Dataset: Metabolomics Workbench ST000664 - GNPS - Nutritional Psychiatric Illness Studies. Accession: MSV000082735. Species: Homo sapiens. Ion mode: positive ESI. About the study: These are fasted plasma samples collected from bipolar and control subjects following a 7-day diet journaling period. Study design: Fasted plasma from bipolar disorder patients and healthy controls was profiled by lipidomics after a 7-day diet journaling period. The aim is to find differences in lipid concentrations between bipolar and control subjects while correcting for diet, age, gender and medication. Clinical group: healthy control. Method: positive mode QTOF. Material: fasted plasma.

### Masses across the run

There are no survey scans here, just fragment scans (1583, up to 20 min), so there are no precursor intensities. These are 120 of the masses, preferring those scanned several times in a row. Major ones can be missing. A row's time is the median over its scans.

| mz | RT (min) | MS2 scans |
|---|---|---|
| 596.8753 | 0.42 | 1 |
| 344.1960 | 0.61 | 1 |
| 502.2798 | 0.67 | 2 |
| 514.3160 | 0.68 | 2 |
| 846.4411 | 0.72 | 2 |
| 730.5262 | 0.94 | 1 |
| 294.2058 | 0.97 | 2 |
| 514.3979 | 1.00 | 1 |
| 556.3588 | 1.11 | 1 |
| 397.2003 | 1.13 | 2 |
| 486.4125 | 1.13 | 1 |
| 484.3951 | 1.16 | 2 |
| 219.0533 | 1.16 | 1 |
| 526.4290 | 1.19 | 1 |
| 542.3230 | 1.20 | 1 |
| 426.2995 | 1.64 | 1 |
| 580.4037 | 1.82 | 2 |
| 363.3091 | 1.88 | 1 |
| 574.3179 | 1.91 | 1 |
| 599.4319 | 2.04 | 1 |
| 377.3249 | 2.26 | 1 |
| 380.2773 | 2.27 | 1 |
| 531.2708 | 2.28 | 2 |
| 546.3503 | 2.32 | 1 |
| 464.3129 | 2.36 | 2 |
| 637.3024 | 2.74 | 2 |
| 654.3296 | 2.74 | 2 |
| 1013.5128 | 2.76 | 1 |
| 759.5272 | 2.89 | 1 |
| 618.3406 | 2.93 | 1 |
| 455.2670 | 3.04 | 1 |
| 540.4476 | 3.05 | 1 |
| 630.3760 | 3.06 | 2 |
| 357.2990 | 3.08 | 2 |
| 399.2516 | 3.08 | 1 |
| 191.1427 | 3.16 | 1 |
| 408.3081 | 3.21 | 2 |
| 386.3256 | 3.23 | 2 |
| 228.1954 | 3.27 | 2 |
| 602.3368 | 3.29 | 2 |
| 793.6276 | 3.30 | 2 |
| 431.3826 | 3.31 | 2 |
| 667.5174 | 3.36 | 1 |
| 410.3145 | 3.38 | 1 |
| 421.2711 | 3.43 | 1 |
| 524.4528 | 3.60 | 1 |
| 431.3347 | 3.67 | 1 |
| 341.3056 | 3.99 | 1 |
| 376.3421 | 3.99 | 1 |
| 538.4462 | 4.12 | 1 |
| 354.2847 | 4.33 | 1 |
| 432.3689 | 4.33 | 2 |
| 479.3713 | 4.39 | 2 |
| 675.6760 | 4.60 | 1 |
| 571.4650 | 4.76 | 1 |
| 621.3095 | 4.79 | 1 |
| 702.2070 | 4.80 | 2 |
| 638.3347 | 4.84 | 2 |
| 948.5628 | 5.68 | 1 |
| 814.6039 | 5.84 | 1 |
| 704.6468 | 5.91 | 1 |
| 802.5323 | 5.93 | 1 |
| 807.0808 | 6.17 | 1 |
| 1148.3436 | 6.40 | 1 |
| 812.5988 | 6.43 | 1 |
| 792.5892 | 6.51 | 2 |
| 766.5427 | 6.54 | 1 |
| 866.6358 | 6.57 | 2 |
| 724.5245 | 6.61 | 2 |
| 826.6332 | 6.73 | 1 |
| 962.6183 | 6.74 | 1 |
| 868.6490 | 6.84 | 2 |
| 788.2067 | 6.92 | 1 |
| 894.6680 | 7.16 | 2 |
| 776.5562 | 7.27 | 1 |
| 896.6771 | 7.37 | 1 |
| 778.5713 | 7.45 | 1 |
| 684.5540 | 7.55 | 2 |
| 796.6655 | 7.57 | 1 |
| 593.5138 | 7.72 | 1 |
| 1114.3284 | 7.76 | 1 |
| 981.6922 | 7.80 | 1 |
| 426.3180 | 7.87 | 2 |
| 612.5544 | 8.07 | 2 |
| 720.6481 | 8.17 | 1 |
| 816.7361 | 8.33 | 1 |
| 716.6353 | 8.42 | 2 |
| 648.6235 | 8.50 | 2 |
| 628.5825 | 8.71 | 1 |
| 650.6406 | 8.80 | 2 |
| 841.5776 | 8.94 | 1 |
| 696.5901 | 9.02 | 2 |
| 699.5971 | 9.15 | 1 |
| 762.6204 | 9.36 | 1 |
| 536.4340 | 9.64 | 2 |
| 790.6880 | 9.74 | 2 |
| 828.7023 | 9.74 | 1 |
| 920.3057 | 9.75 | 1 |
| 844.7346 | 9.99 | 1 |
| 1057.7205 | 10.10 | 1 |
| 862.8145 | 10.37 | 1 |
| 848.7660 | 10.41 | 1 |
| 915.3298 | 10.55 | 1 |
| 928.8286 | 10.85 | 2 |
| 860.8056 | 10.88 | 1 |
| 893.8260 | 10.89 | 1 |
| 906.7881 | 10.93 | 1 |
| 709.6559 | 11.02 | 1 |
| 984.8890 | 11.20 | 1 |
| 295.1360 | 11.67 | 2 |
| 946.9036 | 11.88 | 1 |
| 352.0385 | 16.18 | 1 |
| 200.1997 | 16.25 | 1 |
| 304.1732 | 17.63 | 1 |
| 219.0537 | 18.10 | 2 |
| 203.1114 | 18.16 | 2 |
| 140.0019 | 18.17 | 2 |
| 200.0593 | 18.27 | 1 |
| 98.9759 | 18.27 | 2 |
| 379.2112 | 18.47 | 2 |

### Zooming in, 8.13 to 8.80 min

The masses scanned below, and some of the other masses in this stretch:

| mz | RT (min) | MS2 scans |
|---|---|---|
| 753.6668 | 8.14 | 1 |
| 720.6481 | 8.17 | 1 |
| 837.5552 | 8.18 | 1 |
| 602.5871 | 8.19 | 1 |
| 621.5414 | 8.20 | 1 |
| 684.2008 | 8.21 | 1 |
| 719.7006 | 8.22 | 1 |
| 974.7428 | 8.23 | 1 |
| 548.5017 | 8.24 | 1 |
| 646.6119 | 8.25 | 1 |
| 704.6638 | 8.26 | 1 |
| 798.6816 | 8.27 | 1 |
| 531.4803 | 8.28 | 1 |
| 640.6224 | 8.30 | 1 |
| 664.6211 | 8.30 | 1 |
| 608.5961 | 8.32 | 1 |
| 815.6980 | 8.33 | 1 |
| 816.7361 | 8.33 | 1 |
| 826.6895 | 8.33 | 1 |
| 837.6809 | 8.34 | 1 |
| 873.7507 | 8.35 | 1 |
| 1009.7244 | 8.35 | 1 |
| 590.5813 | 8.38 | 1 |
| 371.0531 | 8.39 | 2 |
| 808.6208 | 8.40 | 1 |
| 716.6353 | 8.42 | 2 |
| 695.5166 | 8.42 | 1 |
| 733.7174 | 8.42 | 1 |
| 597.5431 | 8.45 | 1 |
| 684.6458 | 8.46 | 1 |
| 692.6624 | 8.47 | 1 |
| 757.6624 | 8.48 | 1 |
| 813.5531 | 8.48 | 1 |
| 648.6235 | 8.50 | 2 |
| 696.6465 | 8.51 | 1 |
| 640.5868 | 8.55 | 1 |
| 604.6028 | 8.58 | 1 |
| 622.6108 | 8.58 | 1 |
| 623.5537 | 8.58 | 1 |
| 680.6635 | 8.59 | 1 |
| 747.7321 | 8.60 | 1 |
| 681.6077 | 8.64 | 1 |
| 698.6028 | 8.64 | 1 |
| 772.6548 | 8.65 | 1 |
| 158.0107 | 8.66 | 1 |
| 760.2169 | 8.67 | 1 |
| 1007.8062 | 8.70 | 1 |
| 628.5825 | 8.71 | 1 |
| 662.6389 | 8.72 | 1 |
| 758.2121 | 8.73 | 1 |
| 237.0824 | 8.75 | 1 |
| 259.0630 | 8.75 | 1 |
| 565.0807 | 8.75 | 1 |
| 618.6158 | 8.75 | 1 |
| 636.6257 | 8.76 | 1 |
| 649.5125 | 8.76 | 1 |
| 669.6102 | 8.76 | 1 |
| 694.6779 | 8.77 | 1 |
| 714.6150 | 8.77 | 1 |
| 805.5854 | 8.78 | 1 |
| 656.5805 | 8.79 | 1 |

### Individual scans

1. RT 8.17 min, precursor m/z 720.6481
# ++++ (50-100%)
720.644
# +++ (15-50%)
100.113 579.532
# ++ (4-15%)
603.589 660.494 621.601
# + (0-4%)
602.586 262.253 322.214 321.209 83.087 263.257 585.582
Candidate ion formulas, none certain: C45H86NO5+, score 0.59. Assuming C45H86NO5+: peaks explained: 621.601 C44H77O+, 603.589 C44H75+, 602.586 C40H76NO2+, 585.582 C37H77O4+, 579.532 C37H71O4+, 262.253 C18H32N+.

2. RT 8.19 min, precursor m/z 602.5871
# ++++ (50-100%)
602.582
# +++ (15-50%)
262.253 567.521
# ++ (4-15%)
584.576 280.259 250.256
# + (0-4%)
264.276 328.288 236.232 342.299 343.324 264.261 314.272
A weak lead: Cer 40:2;O2, C40H77NO3, [M+H-H2O]+. A better scan would help confirm this.
Assigned peaks: 602.582: C40H76NO2+ (precursor) | 584.576: C40H74NO+ (loss of H2O) | 262.253: C18H32N+

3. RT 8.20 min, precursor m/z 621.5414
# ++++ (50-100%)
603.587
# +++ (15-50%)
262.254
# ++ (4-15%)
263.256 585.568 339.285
Ion formula probably C39H73O5+. Much of the strong signal is not assigned to this ion.

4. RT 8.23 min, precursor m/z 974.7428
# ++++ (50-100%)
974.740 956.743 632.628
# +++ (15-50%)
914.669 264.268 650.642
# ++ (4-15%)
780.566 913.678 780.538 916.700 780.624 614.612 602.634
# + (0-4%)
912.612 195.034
Mass differences fit C12H20O10 to 650.642. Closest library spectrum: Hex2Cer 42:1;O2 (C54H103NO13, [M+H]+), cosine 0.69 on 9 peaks; too weak to name it.

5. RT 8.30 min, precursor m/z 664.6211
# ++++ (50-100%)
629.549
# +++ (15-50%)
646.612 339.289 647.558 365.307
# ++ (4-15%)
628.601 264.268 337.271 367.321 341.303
Ion formula probably C42H82NO4+.
Assigned peaks: 646.612: C42H80NO3+ (loss of H2O) | 628.601: C42H78NO2+ (loss of 2 H2O) | 367.321: C23H43O3+ | 365.307: C23H41O3+ | 341.303: C21H41O3+ | 339.289: C21H39O3+ | 264.268: C18H34N+

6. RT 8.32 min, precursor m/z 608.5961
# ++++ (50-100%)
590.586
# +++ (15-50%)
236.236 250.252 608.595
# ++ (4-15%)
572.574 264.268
A weak lead: Cer 39:1;O2, C39H77NO3, [M+H]+.
Assigned peaks: 608.595: C39H78NO3+ (precursor) | 590.586: C39H76NO2+ (loss of H2O) | 572.574: C39H74NO+ (loss of 2 H2O) | 264.268: C18H34N+ | 250.252: C17H32N+ | 236.236: C16H30N+

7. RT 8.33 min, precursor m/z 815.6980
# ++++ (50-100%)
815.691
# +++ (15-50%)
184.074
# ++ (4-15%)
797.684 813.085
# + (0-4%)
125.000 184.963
Fragments are those of a sphingomyelin. Mass fits SM 42:1;O2, C47H95N2O6P, as [M+H]+. Sum composition; the individual chains are not resolved.
Assigned peaks: 815.691: C47H96N2O6P+ (precursor) | 184.074: C5H15NO4P+ | 125.000: C2H6O4P+

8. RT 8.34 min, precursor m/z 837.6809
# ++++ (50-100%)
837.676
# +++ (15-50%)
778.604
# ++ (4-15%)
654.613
Comes out with scan 7, and together they fit one molecule, C47H95N2O6P, as [M+H]+ there and [M+Na]+ here. Likely the lipid SM 42:1;O2 (C47H95N2O6P, [M+Na]+).
Assigned peaks: 837.676: C47H95N2NaO6P+ (precursor) | 778.604: C44H86NNaO6P+ (loss of C3H9N)

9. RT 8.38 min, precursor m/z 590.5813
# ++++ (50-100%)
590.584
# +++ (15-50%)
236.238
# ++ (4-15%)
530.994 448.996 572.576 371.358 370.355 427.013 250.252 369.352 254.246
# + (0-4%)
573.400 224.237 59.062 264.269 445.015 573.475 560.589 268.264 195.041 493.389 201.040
Ion formula probably C39H76NO2+. A better scan would help confirm this.

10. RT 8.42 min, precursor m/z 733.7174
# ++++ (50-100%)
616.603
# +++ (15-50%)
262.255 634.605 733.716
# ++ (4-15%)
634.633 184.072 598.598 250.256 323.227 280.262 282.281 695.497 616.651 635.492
Candidate ion formulas, none certain: C47H93N2O3+, score 0.21.

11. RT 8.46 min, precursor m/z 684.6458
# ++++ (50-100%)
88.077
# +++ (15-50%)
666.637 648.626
Likely the lipid Cer 42:0;O4 (C42H85NO5, [M+H]+).
Assigned peaks: 666.637: C42H84NO4+ (loss of H2O) | 648.626: C42H82NO3+ (loss of 2 H2O) | 88.077: C4H10NO+

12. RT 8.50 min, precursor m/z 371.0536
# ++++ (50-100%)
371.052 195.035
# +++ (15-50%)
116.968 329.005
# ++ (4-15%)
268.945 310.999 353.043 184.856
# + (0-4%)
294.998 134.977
Reads as metal adduct ion.

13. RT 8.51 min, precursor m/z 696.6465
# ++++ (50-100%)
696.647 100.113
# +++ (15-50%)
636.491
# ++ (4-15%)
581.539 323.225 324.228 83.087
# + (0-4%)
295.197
Ion formula probably C43H86NO5+.
Assigned peaks: 696.647: C43H86NO5+ (precursor) | 100.113: C6H14N+
Structure candidates for C43H85NO5 [M+H]+, most likely first: 12% CC(C)CCC(COC(=O)CCCCCCCC(CCCCCCCC(=O)OCC(CCC(C)C)C(C)C)OCCCCN(C)C)C(C)C | 4% CCCCCCCCCCCCCCCCCC(=O)OCC(COCCN(CC)CC)OC(=O)CCCCCCCCCCCCCCC (in silico) | 84% not listed

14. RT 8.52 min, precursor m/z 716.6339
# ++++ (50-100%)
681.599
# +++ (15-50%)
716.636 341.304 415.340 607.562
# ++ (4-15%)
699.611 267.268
C42H86NO7+; most likely C42H82O7 as [M+NH4]+. No structure assigned. Likely class: Glycerolipids.
Assigned peaks: 716.636: C42H86NO7+ (precursor) | 699.611: C42H83O7+ (loss of NH3) | 681.599: C42H81O6+ (loss of H2O + NH3) | 607.562: C39H75O4+ | 415.340: C24H47O5+ | 341.304: C21H41O3+ | 267.268: C18H35O+
Structure candidates for C42H82O7 [M+NH4]+, most likely first: 12% CCCCCCCCCCCCCCCCCC(=O)OCC(O)COCC(O)COC(=O)CCCCCCCCCCCCCCCCC | 7% CCCCCCCCCCCCCCCCCC(=O)OCC(COCC(O)CO)OC(=O)CCCCCCCCCCCCCCCCC | 6% CCCCCCCCCCCCCCCCCC(=O)OC(CO)COCC(CO)OC(=O)CCCCCCCCCCCCCCCCC | 4% CCCCCCCCCCCCCCCCCC(=O)OCC(O)COCC(CO)OC(=O)CCCCCCCCCCCCCCCCC | 3% CCCCCCCCCCCCCCCCCC(=O)OCC(COC(=O)CCCCCCCCCCCCCCCCC)OCC(O)CO (in silico) | 68% not listed

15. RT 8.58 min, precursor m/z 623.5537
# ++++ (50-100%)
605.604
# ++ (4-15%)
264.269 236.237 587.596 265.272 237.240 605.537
Ion formula probably C39H75O5+. A better scan would help confirm this. Much of the strong signal is not assigned to this ion.

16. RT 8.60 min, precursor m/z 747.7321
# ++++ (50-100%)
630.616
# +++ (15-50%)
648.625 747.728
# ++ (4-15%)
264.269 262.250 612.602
A weak lead: Cer 48:3;O2, C48H91NO3, [M+NH4]+.
Assigned peaks: 747.728: C48H95N2O3+ (precursor) | 648.625: C42H82NO3+ (loss of C6H13N) | 630.616: C42H80NO2+ | 264.269: C18H34N+

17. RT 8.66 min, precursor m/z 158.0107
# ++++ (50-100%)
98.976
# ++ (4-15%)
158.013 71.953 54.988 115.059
Reads as inorganic or metal-containing ion.

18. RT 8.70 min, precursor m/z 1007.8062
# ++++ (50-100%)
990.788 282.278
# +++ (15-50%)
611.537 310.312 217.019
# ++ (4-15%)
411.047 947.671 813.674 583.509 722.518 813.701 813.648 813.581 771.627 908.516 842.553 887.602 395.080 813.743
Ion formula probably C59H112N2O8P+.
Assigned peaks: 990.788: C59H109NO8P+ (loss of NH3) | 813.648: C46H90N2O7P+ | 722.518: C41H73NO7P+ | 310.312: C20H40NO+ | 282.278: C18H36NO+
Structure candidates for C59H108NO8P [M+NH4]+, most likely first: 27% CCCCCC=CCC=CCC=CCC=CCCCC(=O)OC(COC=CCCCCCCCCCCCCCCCC)COP(=O)(O)OCCNC(=O)CCCCCCCCCCCCCCC | 7% CCC=CCC=CCC=CCC=CCC=CCCCCCCCCCCCCCCCCCCCCCC(=O)OCC(O)COP(=O)(O)OCCNC(=O)CCCCCCCCCCCCCCC | 66% not listed

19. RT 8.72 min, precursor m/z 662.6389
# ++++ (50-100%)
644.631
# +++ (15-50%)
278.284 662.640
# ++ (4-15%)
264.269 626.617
A weak lead: Cer 43:2;O2, C43H83NO3, [M+H]+.
Assigned peaks: 662.640: C43H84NO3+ (precursor) | 644.631: C43H82NO2+ (loss of H2O) | 278.284: C19H36N+ | 264.269: C18H34N+

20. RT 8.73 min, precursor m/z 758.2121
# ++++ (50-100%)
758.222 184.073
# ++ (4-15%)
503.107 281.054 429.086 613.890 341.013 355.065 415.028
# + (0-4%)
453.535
Reads as siloxane background ion.

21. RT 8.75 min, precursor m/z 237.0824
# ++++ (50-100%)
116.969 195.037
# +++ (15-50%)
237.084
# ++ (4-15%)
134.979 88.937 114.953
Reads as inorganic or metal-containing ion.

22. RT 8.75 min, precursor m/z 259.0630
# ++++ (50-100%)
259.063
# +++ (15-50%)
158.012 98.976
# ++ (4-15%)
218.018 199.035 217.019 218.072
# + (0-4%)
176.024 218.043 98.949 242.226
Reads as iron adduct ion (FeC13H17NO+).

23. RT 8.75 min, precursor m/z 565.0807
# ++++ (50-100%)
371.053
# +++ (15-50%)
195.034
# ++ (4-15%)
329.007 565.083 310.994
Candidate ion formulas, none certain: C16H27N2O16P2+, score 0.33.

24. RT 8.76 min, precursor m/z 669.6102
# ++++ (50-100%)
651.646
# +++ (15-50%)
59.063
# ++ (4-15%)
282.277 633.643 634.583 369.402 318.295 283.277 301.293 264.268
Ion formula C40H81N2O5+; adduct and structure open. Another ion of the same compound would help confirm this.

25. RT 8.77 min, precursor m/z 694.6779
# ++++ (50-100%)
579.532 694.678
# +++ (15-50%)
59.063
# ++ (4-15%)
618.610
Reads as inorganic or metal-containing ion.

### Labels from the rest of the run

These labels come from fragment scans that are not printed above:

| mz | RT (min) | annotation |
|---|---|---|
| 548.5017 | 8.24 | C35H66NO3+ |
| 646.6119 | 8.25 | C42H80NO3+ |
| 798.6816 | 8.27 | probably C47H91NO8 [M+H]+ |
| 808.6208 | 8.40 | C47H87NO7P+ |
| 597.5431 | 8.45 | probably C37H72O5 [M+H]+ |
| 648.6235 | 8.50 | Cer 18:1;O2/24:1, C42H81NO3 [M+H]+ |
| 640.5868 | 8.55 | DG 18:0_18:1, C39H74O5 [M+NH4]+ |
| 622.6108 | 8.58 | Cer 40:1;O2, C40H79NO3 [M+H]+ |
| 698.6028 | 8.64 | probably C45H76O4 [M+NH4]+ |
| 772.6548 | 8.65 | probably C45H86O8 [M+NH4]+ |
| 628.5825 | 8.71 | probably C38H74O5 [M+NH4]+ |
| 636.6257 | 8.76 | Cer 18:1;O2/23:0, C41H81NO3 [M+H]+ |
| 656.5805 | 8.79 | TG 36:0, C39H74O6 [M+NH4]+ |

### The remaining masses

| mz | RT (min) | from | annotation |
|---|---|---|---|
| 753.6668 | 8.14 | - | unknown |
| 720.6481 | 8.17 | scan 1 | unknown |
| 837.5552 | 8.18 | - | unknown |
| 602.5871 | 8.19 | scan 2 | tentatively Cer 40:2;O2, C40H77NO3 [M+H-H2O]+ |
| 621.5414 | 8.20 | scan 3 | tentatively C39H73O5+ (the spectrum may be mixed) |
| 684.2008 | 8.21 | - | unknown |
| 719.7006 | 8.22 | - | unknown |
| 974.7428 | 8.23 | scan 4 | unknown |
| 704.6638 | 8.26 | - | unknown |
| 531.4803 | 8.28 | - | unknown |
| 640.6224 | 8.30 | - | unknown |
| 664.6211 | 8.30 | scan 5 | tentatively C42H82NO4+ |
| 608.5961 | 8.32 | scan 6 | tentatively Cer 39:1;O2, C39H77NO3 [M+H]+ |
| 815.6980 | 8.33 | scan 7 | SM 42:1;O2, C47H95N2O6P [M+H]+ |
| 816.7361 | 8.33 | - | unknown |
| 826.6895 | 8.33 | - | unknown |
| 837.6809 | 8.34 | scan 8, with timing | probably [M+Na]+ of the molecule that gives 815.6980 (SM 42:1;O2) |
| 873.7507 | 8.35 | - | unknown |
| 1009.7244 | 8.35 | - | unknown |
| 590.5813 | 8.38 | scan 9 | tentatively C39H76NO2+ |
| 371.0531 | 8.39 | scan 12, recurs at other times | probably a metal adduct ion (perhaps background, or a peak's tail) |
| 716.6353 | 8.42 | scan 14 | probably C42H82O7 [M+NH4]+ |
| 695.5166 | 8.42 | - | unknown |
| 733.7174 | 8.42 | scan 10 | unknown |
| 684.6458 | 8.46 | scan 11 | likely Cer 42:0;O4, C42H85NO5 [M+H]+ |
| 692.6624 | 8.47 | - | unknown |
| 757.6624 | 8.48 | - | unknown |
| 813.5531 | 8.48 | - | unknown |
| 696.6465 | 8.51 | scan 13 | tentatively C43H86NO5+ |
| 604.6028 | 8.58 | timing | probably [M+H-H2O]+ of the molecule that gives 622.6108 (Cer 40:1;O2) |
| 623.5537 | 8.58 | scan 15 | tentatively C39H75O5+ (the spectrum may be mixed) |
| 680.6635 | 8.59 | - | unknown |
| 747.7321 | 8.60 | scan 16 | tentatively Cer 48:3;O2, C48H91NO3 [M+NH4]+ |
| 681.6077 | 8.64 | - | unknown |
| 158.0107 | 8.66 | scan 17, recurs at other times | probably an inorganic or metal-containing ion (perhaps background, or a peak's tail) |
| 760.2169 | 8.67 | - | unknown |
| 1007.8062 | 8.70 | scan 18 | tentatively C59H112N2O8P+ |
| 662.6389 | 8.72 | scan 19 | tentatively Cer 43:2;O2, C43H83NO3 [M+H]+ |
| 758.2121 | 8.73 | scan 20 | probably a siloxane background ion |
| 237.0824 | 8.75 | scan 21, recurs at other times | probably an inorganic or metal-containing ion (perhaps background, or a peak's tail) |
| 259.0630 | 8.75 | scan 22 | probably an iron adduct ion |
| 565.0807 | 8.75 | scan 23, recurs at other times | unknown (perhaps background, or a peak's tail) |
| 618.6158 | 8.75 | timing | probably [M+H-H2O]+ of the molecule that gives 636.6257 (Cer 18:1;O2/23:0) |
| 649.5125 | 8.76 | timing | probably [M+K]+ of the molecule that gives 628.5825 (C38H74O5) |
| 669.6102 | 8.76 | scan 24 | probably C40H81N2O5+ |
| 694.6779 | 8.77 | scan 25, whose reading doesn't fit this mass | unknown |
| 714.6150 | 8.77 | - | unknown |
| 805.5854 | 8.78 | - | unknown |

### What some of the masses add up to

- At 8.33 min, 2 masses probably come from one molecule, SM 42:1;O2 (C47H95N2O6P): 815.6980 [M+H]+ and 837.6809 [M+Na]+.
- At 8.58 min, 2 masses probably come from one molecule, Cer 40:1;O2 (C40H79NO3): 622.6108 [M+H]+ and 604.6028 [M+H-H2O]+.
- At 8.71 min, 2 masses probably come from one molecule, C38H74O5: 628.5825 [M+NH4]+ and 649.5125 [M+K]+.
- At 8.76 min, 2 masses probably come from one molecule, Cer 18:1;O2/23:0 (C41H81NO3): 636.6257 [M+H]+ and 618.6158 [M+H-H2O]+.